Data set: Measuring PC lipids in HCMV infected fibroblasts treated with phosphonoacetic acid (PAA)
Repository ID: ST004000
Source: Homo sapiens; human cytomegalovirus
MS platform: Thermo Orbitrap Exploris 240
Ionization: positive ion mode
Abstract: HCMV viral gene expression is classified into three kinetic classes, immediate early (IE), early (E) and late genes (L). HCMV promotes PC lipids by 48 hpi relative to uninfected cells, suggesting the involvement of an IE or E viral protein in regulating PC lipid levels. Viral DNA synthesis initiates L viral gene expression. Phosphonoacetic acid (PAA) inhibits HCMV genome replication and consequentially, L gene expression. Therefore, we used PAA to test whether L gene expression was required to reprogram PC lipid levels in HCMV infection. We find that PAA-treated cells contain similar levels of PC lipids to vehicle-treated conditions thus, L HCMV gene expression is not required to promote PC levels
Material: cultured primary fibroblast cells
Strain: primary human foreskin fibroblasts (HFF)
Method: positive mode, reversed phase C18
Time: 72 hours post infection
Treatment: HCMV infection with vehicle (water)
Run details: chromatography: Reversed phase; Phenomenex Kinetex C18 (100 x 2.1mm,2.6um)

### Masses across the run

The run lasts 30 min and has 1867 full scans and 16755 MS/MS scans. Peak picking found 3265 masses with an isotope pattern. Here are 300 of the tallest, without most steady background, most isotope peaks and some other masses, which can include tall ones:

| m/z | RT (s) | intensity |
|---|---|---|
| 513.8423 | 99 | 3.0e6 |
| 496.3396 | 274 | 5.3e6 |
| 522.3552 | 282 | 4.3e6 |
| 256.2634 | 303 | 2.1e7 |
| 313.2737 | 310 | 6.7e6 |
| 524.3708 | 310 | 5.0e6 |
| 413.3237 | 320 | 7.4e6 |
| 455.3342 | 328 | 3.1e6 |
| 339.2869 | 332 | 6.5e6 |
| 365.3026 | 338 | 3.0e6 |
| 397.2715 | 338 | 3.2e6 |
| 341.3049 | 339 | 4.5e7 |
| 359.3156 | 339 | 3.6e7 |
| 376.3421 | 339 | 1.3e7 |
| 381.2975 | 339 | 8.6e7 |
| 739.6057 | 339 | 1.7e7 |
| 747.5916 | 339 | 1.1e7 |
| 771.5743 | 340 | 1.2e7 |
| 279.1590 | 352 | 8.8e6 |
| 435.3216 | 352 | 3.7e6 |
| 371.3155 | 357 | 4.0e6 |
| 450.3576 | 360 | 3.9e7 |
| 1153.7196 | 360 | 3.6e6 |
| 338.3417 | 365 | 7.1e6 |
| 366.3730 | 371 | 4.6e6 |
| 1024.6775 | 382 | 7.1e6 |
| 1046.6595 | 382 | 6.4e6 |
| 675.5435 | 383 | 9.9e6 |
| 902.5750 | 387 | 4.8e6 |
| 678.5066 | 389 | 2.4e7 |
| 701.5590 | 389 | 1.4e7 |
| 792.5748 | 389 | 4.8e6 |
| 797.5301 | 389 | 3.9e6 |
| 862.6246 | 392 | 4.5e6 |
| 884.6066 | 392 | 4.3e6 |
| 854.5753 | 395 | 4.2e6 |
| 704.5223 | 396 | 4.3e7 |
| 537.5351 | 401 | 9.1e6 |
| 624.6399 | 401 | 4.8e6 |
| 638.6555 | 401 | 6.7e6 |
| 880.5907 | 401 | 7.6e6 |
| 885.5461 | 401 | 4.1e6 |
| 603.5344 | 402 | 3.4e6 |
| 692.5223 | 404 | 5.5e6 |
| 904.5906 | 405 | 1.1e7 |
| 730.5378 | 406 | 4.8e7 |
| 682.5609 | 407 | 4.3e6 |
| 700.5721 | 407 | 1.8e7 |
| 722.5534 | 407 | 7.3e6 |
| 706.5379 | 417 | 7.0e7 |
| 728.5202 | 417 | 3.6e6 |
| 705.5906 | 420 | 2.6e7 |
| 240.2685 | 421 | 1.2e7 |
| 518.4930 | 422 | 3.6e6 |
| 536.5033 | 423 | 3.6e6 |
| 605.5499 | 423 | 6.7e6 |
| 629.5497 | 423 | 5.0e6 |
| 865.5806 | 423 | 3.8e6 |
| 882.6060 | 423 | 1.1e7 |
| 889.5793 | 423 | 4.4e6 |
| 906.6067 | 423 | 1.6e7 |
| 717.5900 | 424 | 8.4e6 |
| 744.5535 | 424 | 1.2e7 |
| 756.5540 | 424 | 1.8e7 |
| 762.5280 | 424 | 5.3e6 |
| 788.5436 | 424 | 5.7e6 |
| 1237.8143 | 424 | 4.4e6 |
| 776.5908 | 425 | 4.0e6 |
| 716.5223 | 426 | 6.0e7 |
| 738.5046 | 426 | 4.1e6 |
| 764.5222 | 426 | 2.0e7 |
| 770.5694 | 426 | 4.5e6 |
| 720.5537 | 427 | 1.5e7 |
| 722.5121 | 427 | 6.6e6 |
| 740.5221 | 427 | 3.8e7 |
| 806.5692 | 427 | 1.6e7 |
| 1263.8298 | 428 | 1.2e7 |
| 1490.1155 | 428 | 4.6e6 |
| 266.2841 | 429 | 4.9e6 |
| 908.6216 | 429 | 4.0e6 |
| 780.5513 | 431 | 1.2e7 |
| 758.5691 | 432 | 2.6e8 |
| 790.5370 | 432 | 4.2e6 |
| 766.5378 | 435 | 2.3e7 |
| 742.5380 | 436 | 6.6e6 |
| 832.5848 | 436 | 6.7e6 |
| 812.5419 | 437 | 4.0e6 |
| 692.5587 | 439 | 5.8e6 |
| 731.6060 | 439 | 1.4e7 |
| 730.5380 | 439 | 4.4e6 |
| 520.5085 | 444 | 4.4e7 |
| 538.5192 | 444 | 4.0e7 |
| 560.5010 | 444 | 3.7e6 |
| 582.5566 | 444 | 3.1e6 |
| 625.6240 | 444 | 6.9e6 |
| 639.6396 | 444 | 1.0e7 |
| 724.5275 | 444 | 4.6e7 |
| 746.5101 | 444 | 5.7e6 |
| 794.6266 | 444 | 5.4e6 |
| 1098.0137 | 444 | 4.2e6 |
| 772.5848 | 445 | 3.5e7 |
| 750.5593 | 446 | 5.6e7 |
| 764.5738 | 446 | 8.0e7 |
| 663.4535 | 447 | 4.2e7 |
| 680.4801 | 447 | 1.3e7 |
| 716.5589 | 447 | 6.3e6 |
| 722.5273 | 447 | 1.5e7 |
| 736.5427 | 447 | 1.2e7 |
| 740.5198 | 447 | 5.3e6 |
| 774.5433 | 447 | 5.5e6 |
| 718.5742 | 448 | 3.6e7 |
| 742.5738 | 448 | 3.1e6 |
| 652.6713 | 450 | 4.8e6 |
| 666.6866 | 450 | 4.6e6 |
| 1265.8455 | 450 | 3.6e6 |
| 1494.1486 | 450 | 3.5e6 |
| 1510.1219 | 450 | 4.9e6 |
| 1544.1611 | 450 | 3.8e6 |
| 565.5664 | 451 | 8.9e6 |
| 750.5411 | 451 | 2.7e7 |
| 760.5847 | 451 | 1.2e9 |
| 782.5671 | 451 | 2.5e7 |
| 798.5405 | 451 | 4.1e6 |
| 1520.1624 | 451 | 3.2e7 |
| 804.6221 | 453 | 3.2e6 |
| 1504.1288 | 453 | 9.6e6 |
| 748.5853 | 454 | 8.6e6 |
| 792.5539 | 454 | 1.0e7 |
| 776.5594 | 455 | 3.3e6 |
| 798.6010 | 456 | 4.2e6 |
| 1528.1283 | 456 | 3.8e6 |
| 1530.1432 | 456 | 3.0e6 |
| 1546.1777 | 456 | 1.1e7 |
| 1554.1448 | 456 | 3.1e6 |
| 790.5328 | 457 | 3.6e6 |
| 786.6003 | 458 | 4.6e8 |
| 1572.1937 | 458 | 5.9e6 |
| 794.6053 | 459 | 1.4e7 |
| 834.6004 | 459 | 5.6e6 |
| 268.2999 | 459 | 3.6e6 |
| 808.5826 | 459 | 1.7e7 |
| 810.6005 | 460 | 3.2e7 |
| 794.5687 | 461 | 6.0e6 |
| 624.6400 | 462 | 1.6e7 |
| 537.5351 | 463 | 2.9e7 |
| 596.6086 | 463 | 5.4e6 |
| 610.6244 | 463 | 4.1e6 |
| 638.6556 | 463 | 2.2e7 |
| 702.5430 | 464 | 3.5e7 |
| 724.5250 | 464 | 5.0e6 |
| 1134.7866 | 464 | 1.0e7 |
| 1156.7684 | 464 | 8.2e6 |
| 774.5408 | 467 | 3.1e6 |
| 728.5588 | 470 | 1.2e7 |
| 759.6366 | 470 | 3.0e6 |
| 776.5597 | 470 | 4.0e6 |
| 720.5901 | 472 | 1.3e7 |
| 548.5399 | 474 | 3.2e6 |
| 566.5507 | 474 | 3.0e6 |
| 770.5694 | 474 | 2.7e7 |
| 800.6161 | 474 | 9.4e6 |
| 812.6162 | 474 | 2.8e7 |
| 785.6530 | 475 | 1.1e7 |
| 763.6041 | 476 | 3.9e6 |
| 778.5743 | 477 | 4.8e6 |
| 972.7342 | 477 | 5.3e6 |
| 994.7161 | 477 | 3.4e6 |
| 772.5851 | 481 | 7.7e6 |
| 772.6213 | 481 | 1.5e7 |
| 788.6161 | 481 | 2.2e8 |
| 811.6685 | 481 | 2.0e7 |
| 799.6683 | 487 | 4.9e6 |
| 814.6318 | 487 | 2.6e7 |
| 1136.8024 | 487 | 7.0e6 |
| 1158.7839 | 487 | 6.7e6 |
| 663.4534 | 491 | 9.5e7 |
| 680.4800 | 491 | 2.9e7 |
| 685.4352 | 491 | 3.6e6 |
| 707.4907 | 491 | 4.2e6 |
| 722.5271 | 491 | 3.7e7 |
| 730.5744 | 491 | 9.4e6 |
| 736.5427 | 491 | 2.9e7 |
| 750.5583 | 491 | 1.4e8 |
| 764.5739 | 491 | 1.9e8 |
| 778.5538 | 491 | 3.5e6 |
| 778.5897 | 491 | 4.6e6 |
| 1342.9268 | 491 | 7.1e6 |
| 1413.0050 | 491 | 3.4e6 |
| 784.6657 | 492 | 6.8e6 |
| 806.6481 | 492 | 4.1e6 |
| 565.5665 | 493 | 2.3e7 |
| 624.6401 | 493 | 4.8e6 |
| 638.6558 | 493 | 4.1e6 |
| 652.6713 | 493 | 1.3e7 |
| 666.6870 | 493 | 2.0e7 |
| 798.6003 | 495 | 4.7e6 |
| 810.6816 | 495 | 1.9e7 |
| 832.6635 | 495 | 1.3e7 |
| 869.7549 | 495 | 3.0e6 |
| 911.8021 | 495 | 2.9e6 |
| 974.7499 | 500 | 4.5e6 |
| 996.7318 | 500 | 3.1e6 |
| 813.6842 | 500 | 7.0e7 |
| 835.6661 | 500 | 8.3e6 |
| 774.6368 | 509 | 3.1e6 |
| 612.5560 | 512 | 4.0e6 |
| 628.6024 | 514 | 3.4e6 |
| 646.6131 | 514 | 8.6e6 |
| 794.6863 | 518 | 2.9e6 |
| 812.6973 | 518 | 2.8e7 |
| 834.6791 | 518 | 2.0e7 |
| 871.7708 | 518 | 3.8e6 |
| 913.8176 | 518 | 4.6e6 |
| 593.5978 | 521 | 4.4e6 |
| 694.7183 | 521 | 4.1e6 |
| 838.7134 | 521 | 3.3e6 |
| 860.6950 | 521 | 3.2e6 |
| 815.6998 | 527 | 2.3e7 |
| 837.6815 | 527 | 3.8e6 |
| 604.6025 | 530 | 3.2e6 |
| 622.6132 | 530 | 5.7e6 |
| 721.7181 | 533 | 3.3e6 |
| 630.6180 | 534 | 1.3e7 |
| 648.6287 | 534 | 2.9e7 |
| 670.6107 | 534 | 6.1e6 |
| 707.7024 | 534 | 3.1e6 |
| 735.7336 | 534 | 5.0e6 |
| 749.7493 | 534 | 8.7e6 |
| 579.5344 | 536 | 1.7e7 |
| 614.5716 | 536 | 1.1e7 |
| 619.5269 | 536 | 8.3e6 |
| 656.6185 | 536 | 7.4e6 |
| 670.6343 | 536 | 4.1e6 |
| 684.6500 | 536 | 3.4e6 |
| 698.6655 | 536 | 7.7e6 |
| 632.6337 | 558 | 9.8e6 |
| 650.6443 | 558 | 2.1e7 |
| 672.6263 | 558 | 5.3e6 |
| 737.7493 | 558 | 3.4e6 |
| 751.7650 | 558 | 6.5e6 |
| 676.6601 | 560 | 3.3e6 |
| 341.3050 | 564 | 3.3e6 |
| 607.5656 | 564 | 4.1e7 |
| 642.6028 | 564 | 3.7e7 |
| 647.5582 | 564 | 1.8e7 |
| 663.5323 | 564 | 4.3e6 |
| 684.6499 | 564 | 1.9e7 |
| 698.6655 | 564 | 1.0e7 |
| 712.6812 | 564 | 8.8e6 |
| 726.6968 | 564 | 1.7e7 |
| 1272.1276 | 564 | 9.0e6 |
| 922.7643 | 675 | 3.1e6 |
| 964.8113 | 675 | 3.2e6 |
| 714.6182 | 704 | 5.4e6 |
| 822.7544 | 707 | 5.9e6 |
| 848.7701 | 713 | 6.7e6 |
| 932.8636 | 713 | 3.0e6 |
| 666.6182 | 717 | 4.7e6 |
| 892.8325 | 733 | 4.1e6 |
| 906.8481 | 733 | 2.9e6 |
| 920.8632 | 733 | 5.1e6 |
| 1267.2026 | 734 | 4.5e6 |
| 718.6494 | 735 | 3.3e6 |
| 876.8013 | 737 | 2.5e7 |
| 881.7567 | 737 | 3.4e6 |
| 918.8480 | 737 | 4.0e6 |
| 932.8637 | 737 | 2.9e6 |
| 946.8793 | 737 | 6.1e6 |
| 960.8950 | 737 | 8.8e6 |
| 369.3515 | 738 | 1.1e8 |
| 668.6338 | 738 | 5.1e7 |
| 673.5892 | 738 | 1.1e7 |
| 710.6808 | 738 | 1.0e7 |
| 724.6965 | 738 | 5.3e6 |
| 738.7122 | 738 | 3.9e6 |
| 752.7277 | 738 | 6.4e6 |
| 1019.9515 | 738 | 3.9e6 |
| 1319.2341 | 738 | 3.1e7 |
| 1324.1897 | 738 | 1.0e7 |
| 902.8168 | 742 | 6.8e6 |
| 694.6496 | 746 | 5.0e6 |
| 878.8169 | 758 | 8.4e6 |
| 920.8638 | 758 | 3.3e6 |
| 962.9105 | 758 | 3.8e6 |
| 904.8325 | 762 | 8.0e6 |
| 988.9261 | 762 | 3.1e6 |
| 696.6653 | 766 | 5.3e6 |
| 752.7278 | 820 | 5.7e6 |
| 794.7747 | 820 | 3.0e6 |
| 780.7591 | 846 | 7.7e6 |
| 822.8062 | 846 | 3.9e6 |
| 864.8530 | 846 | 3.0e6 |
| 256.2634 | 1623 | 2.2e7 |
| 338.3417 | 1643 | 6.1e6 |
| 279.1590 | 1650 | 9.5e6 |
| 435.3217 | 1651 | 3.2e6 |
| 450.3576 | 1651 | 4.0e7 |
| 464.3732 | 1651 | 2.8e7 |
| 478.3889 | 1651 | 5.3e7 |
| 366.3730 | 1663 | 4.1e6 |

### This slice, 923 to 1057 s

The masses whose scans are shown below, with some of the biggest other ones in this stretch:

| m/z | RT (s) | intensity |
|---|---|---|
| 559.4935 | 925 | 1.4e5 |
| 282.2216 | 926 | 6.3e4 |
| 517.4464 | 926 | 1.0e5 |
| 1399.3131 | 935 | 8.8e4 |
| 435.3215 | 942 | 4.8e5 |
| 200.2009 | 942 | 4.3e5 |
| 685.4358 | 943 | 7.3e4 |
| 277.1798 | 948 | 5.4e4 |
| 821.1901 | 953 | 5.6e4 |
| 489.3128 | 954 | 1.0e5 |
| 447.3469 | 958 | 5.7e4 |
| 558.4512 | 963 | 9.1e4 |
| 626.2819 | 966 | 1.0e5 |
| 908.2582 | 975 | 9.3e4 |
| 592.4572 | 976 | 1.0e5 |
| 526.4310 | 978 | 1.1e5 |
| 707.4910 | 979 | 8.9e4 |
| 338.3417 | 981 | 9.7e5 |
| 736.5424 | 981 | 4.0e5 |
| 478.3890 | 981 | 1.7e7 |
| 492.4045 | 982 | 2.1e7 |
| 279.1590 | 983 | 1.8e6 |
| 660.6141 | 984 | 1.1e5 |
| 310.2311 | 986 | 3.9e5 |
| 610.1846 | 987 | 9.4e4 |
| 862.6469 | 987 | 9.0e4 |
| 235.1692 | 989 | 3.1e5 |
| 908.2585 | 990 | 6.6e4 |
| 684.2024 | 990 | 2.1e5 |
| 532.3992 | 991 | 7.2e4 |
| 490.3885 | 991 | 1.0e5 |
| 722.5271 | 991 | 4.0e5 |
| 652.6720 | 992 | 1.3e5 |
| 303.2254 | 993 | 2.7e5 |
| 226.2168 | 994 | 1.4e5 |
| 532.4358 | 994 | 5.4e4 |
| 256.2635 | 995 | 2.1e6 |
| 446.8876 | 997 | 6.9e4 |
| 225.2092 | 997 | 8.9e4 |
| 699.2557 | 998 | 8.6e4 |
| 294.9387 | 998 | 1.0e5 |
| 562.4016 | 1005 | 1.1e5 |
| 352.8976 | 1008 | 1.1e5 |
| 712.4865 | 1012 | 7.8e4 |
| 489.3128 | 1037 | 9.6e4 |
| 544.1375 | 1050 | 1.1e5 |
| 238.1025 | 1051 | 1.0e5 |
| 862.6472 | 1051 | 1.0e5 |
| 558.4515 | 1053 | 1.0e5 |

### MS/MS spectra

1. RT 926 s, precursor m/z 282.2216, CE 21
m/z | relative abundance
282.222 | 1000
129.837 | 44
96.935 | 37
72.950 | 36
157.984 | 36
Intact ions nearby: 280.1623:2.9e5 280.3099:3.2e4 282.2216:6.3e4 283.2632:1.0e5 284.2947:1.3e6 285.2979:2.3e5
Tentative composition C20H28N+.

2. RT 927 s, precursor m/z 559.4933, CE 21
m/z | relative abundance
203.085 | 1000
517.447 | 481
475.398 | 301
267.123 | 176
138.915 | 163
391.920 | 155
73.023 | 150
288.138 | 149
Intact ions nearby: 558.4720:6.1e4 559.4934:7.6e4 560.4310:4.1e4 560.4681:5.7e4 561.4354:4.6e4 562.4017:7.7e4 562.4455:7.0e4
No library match. Formula candidates: C33H67O6+ 0.81. The first would be C33H66O6 as [M+H]+. Under C33H67O6+: fragments: 517.447 C30H61O6+, 475.398 C27H55O6+. Losses from the precursor: C3H6 to 517.447.

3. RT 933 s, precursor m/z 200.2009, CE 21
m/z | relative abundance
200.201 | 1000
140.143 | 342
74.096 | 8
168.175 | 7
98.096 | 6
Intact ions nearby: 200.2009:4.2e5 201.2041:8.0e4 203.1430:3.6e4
Composition C12H26NO+; not identified further. (p = 1.00).
Peaks: 140.143 C9H18N+; 200.201 precursor

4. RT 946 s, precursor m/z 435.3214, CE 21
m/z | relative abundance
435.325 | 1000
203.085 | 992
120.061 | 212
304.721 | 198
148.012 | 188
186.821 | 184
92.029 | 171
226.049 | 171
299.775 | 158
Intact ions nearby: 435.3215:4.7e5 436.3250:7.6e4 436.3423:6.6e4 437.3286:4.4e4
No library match. Formula candidates: C25H43N2O4+ 0.16.

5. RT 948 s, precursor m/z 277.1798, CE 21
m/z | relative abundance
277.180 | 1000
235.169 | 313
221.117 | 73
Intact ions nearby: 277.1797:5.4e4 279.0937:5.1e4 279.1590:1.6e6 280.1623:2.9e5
Tentative composition C17H25O3+. A better scan would help confirm this. (p = 0.88).
Peaks: 221.117 C13H17O3+; 235.169 C15H23O2+; 277.180 precursor

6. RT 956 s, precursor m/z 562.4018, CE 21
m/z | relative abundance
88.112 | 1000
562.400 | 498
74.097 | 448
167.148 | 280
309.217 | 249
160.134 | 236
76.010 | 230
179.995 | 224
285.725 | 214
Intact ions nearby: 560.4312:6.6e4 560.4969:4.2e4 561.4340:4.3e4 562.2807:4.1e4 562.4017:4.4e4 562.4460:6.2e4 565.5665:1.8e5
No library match. No formula scored well. The spectrum may be mixed.

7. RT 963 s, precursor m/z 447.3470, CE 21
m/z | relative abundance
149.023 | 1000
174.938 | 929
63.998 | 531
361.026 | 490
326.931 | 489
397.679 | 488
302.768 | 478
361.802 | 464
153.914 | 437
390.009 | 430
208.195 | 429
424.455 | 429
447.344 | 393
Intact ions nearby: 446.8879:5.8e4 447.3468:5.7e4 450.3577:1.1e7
Tentative composition C28H47O4+. Much of the strong signal is not assigned to this ion. The spectrum may be mixed.

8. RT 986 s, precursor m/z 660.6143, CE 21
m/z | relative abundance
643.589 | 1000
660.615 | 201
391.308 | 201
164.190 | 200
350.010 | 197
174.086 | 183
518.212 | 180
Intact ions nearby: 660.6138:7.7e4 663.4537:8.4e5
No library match. Formula candidates: C39H82NO6+ 0.58. The first would be C39H78O6 as [M+NH4]+. Losses from the precursor: NH3 to 643.589.

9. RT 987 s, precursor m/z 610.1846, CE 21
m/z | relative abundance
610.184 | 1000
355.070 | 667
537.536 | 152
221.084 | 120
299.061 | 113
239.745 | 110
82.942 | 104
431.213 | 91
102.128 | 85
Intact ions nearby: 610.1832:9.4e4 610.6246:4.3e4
Reads as siloxane background ion. A better scan would help confirm this. (p = 0.93)

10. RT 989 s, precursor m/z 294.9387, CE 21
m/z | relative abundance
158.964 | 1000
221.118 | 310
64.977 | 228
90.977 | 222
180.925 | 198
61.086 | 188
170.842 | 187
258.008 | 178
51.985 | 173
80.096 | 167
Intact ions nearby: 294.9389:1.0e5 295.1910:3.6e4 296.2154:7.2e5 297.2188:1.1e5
Reads as salt cluster ion. (p = 0.80)

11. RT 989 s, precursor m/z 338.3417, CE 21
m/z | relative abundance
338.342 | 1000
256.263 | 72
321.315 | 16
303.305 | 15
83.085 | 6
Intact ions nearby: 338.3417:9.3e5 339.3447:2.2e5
C22H44NO+; most likely C22H43NO as [M+H]+. No structure assigned. (p = 0.75).
Structure candidates for C22H43NO [M+H]+, most likely first: N-cyclohexylhexadecanamide, CCCCCCCCCCCCCCCC(=O)NC1CCCCC1 0.11; other 0.89
Peaks: 83.085 C6H11+; 256.263 C16H34NO+; 303.305 C22H39+; 321.315 C22H41O+; 338.342 precursor

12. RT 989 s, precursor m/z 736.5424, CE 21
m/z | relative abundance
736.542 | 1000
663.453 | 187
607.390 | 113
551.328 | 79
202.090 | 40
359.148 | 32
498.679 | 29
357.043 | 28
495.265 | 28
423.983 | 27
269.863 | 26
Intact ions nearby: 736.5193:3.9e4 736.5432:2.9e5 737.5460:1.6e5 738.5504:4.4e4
Tentative composition C51H71NNaO+. A better scan would help confirm this. (p = 0.82).
Peaks: 495.265 C35H36NaO+; 551.328 C39H44NaO+; 607.390 C43H52NaO+; 663.453 C47H60NaO+; 736.542 precursor

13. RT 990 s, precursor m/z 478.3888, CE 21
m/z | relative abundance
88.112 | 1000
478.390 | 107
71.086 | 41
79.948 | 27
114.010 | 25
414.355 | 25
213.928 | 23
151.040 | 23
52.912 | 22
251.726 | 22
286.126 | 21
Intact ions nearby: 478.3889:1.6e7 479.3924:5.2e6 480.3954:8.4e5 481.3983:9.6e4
Tentative composition C29H52NO4+. (p = 0.51). Likely class: Steroids and steroid derivatives.
Peaks: 71.086 C5H11+; 88.112 C5H14N+; 478.390 precursor

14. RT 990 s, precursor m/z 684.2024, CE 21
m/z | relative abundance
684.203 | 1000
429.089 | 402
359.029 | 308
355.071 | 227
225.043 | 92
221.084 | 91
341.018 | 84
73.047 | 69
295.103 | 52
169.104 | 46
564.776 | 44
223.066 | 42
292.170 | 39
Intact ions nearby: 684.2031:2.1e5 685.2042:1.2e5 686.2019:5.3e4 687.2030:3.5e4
Reads as siloxane background ion. (p = 0.95)

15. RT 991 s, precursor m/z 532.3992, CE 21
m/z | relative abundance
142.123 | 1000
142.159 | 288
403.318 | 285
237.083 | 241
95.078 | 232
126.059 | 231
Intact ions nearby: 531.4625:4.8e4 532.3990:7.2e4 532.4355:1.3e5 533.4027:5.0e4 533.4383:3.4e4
Tentative composition C32H54NO5+. A better scan would help confirm this. (p = 0.71) The spectrum may be mixed.
Peaks: 142.123 C8H16NO+; 142.159 C9H20N+

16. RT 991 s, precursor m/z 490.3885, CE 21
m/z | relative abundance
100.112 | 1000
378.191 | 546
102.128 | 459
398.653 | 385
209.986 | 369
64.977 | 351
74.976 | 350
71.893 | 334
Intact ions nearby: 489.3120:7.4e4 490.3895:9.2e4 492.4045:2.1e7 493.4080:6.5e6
Tentative composition C30H52NO4+. Much of the strong signal is not assigned to this ion.

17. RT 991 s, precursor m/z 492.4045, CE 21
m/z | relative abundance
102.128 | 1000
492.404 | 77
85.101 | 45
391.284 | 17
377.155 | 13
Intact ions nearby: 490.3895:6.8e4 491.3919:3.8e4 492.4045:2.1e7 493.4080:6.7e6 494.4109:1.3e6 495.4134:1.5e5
Tentatively CCCCCCNC(=O)CCC(C)C1CCC2C3C(O)CC4CC(O)CCC4(C)C3CC(O)C12C (C30H53NO4, [M+H]+). (p = 0.51).
Structure candidates for C30H53NO4 [M+H]+, most likely first: CCCCCCNC(=O)CCC(C)C1CCC2C3C(O)CC4CC(O)CCC4(C)C3CC(O)C12C 0.51; CCCCCCNC(=O)CCC(C)C1CCC2C3C(O)C(O)C4CC(O)CCC4(C)C3CCC12C (in silico) 0.04; other 0.45
Peaks: 85.101 C6H13+; 102.128 C6H16N+; 492.404 precursor

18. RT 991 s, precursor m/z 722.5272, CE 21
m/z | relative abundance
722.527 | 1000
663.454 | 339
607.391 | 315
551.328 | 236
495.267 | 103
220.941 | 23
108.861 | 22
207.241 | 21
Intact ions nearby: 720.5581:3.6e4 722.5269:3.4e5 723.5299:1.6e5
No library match. Formula candidates: C45H73NO4P+ 0.38. Losses from the precursor: C3H9N to 663.454.

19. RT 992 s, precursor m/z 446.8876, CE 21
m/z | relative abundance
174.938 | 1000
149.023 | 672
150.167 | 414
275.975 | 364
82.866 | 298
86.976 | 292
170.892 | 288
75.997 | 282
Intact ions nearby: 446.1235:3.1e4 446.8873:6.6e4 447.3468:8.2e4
Reads as inorganic or metal-containing ion. (p = 0.65) The spectrum may be mixed.

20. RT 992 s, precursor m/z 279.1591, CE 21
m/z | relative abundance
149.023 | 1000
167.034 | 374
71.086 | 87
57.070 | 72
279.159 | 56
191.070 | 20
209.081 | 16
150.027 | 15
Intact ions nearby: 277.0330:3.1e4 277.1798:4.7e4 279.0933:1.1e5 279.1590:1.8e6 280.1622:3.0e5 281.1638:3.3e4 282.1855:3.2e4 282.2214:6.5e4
Tentatively MEHP, CCCCC(CC)COC(=O)c1ccccc1C(=O)O (C16H22O4, [M+H]+). (p = 0.67). Likely class: Benzene and substituted derivatives.
Structure candidates for C16H22O4 [M+H]+, most likely first: MEHP, CCCCC(CC)COC(=O)c1ccccc1C(=O)O 0.67; Octyl hydrogen phthalate, CCCCCCCCOC(=O)c1ccccc1C(=O)O 0.04; other 0.29
Peaks: 57.070 C4H9+; 71.086 C5H11+; 149.023 C8H5O3+; 167.034 C8H7O4+; 279.159 precursor

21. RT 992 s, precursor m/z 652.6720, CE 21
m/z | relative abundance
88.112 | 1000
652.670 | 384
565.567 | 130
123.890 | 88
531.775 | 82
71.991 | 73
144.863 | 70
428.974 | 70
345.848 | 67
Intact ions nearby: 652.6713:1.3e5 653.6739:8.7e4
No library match. Formula candidates: C41H86N3O2+ 0.10.

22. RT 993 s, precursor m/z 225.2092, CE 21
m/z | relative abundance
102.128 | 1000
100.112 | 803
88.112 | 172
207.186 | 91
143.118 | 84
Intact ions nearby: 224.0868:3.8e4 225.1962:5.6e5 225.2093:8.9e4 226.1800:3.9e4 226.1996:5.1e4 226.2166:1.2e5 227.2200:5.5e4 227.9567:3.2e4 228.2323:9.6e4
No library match. No formula scored well. The spectrum may be mixed.

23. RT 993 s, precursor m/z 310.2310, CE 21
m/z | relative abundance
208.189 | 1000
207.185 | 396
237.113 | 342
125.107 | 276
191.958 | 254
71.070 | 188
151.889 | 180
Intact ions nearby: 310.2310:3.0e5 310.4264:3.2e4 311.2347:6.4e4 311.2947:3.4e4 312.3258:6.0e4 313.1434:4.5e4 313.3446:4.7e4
Tentative composition C17H32N3S+. A better scan would help confirm this. Much of the strong signal is not assigned to this ion.

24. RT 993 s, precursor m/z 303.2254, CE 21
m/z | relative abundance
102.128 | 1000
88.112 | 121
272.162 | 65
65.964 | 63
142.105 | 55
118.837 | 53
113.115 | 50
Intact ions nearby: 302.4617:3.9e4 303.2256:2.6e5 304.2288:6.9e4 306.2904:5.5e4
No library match. No formula scored well.

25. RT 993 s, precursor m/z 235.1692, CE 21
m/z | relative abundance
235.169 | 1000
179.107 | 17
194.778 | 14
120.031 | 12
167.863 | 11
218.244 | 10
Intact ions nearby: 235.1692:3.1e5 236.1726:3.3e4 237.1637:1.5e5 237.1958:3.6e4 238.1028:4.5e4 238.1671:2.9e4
C15H23O2+; most likely C15H22O2 as [M+H]+. No structure assigned.

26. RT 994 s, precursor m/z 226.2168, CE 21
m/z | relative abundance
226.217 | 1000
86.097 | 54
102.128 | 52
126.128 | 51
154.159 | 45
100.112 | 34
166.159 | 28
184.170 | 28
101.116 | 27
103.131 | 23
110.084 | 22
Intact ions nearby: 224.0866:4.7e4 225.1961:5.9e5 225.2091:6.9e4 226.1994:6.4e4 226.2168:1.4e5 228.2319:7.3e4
Tentative composition C14H28NO+. (p = 0.84).
Peaks: 86.097 C5H12N+; 100.112 C6H14N+; 102.128 C6H16N+; 126.128 C8H16N+; 154.159 C10H20N+; 166.159 C11H20N+; 184.170 C11H22NO+; 226.217 precursor

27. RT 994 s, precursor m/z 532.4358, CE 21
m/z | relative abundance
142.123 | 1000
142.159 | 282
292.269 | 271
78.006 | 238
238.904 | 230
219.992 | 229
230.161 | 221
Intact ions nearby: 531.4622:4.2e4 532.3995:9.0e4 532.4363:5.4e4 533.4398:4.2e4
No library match. Formula candidates: C33H58NO4+ 0.26. The spectrum may be mixed.

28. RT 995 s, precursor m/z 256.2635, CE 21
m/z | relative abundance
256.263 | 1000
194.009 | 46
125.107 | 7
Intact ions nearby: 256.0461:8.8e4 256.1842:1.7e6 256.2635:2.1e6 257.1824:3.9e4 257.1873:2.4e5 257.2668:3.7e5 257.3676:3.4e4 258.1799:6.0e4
Composition C16H34NO+; not identified further. Possibly formed in the source.

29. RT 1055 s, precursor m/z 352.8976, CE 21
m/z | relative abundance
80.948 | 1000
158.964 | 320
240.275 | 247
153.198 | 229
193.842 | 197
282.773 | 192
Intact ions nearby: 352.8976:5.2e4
Reads as inorganic or metal-containing ion. (p = 0.65)

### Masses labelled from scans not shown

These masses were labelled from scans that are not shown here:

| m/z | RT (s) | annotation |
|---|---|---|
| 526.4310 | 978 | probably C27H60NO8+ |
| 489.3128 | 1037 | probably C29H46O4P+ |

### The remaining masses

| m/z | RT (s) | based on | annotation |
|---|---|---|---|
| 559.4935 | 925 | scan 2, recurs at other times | unknown (perhaps background, or a peak's tail) |
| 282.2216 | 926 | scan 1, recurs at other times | tentatively C20H28N+ (perhaps background, or a peak's tail) |
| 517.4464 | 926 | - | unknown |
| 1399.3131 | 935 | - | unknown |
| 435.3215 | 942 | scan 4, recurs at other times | unknown (perhaps background, or a peak's tail) |
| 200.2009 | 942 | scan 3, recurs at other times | C12H26NO+ (perhaps background, or a peak's tail) |
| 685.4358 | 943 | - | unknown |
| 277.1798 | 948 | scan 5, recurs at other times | tentatively C17H25O3+ (perhaps background, or a peak's tail) |
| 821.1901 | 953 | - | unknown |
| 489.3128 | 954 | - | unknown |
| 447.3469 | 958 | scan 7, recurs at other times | tentatively C28H47O4+ (the spectrum may be mixed) (perhaps background, or a peak's tail) |
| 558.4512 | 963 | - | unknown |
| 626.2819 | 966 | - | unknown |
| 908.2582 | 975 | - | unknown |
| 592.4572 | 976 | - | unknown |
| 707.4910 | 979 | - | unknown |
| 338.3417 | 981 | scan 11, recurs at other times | probably C22H43NO [M+H]+ (perhaps background, or a peak's tail) |
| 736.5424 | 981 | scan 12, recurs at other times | tentatively C51H71NNaO+ (perhaps background, or a peak's tail) |
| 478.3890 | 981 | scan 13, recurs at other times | tentatively C29H52NO4+ (perhaps background, or a peak's tail) |
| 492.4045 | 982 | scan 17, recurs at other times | tentatively CCCCCCNC(=O)CCC(C)C1CCC2C3C(O)CC4CC(O)CCC4(C)C3CC(O)C12C, C30H53NO4 [M+H]+ (perhaps background, or a peak's tail) |
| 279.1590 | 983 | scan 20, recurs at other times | tentatively MEHP, C16H22O4 [M+H]+, usually a lab contaminant (perhaps background, or a peak's tail) |
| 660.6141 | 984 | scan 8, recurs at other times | unknown (perhaps background, or a peak's tail) |
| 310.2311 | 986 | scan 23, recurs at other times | tentatively C17H32N3S+ (the spectrum may be mixed) (perhaps background, or a peak's tail) |
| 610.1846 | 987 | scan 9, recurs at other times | probably a siloxane background ion (perhaps background, or a peak's tail) |
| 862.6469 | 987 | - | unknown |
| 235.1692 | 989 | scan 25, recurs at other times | probably C15H22O2 [M+H]+ (perhaps background, or a peak's tail) |
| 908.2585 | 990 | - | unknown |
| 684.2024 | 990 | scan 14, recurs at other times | probably a siloxane background ion (perhaps background, or a peak's tail) |
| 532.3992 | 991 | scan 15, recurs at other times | tentatively C32H54NO5+ (the spectrum may be mixed) (perhaps background, or a peak's tail) |
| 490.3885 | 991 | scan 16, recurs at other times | tentatively C30H52NO4+ (the spectrum may be mixed) (perhaps background, or a peak's tail) |
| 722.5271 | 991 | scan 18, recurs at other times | unknown (perhaps background, or a peak's tail) |
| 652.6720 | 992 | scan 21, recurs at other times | unknown (perhaps background, or a peak's tail) |
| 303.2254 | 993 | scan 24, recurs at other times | unknown (perhaps background, or a peak's tail) |
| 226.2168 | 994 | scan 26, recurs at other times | tentatively C14H28NO+ (perhaps background, or a peak's tail) |
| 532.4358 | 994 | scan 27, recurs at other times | unknown (perhaps background, or a peak's tail) |
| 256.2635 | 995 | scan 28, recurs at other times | probably C16H34NO+ (perhaps background, or a peak's tail) |
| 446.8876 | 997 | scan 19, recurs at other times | probably an inorganic or metal-containing ion (perhaps background, or a peak's tail) |
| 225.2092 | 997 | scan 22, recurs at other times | unknown (perhaps background, or a peak's tail) |
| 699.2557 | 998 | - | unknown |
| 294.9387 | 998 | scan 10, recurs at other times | probably a salt cluster ion (perhaps background, or a peak's tail) |
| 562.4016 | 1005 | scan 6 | unknown |
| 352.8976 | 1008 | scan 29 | probably an inorganic or metal-containing ion |
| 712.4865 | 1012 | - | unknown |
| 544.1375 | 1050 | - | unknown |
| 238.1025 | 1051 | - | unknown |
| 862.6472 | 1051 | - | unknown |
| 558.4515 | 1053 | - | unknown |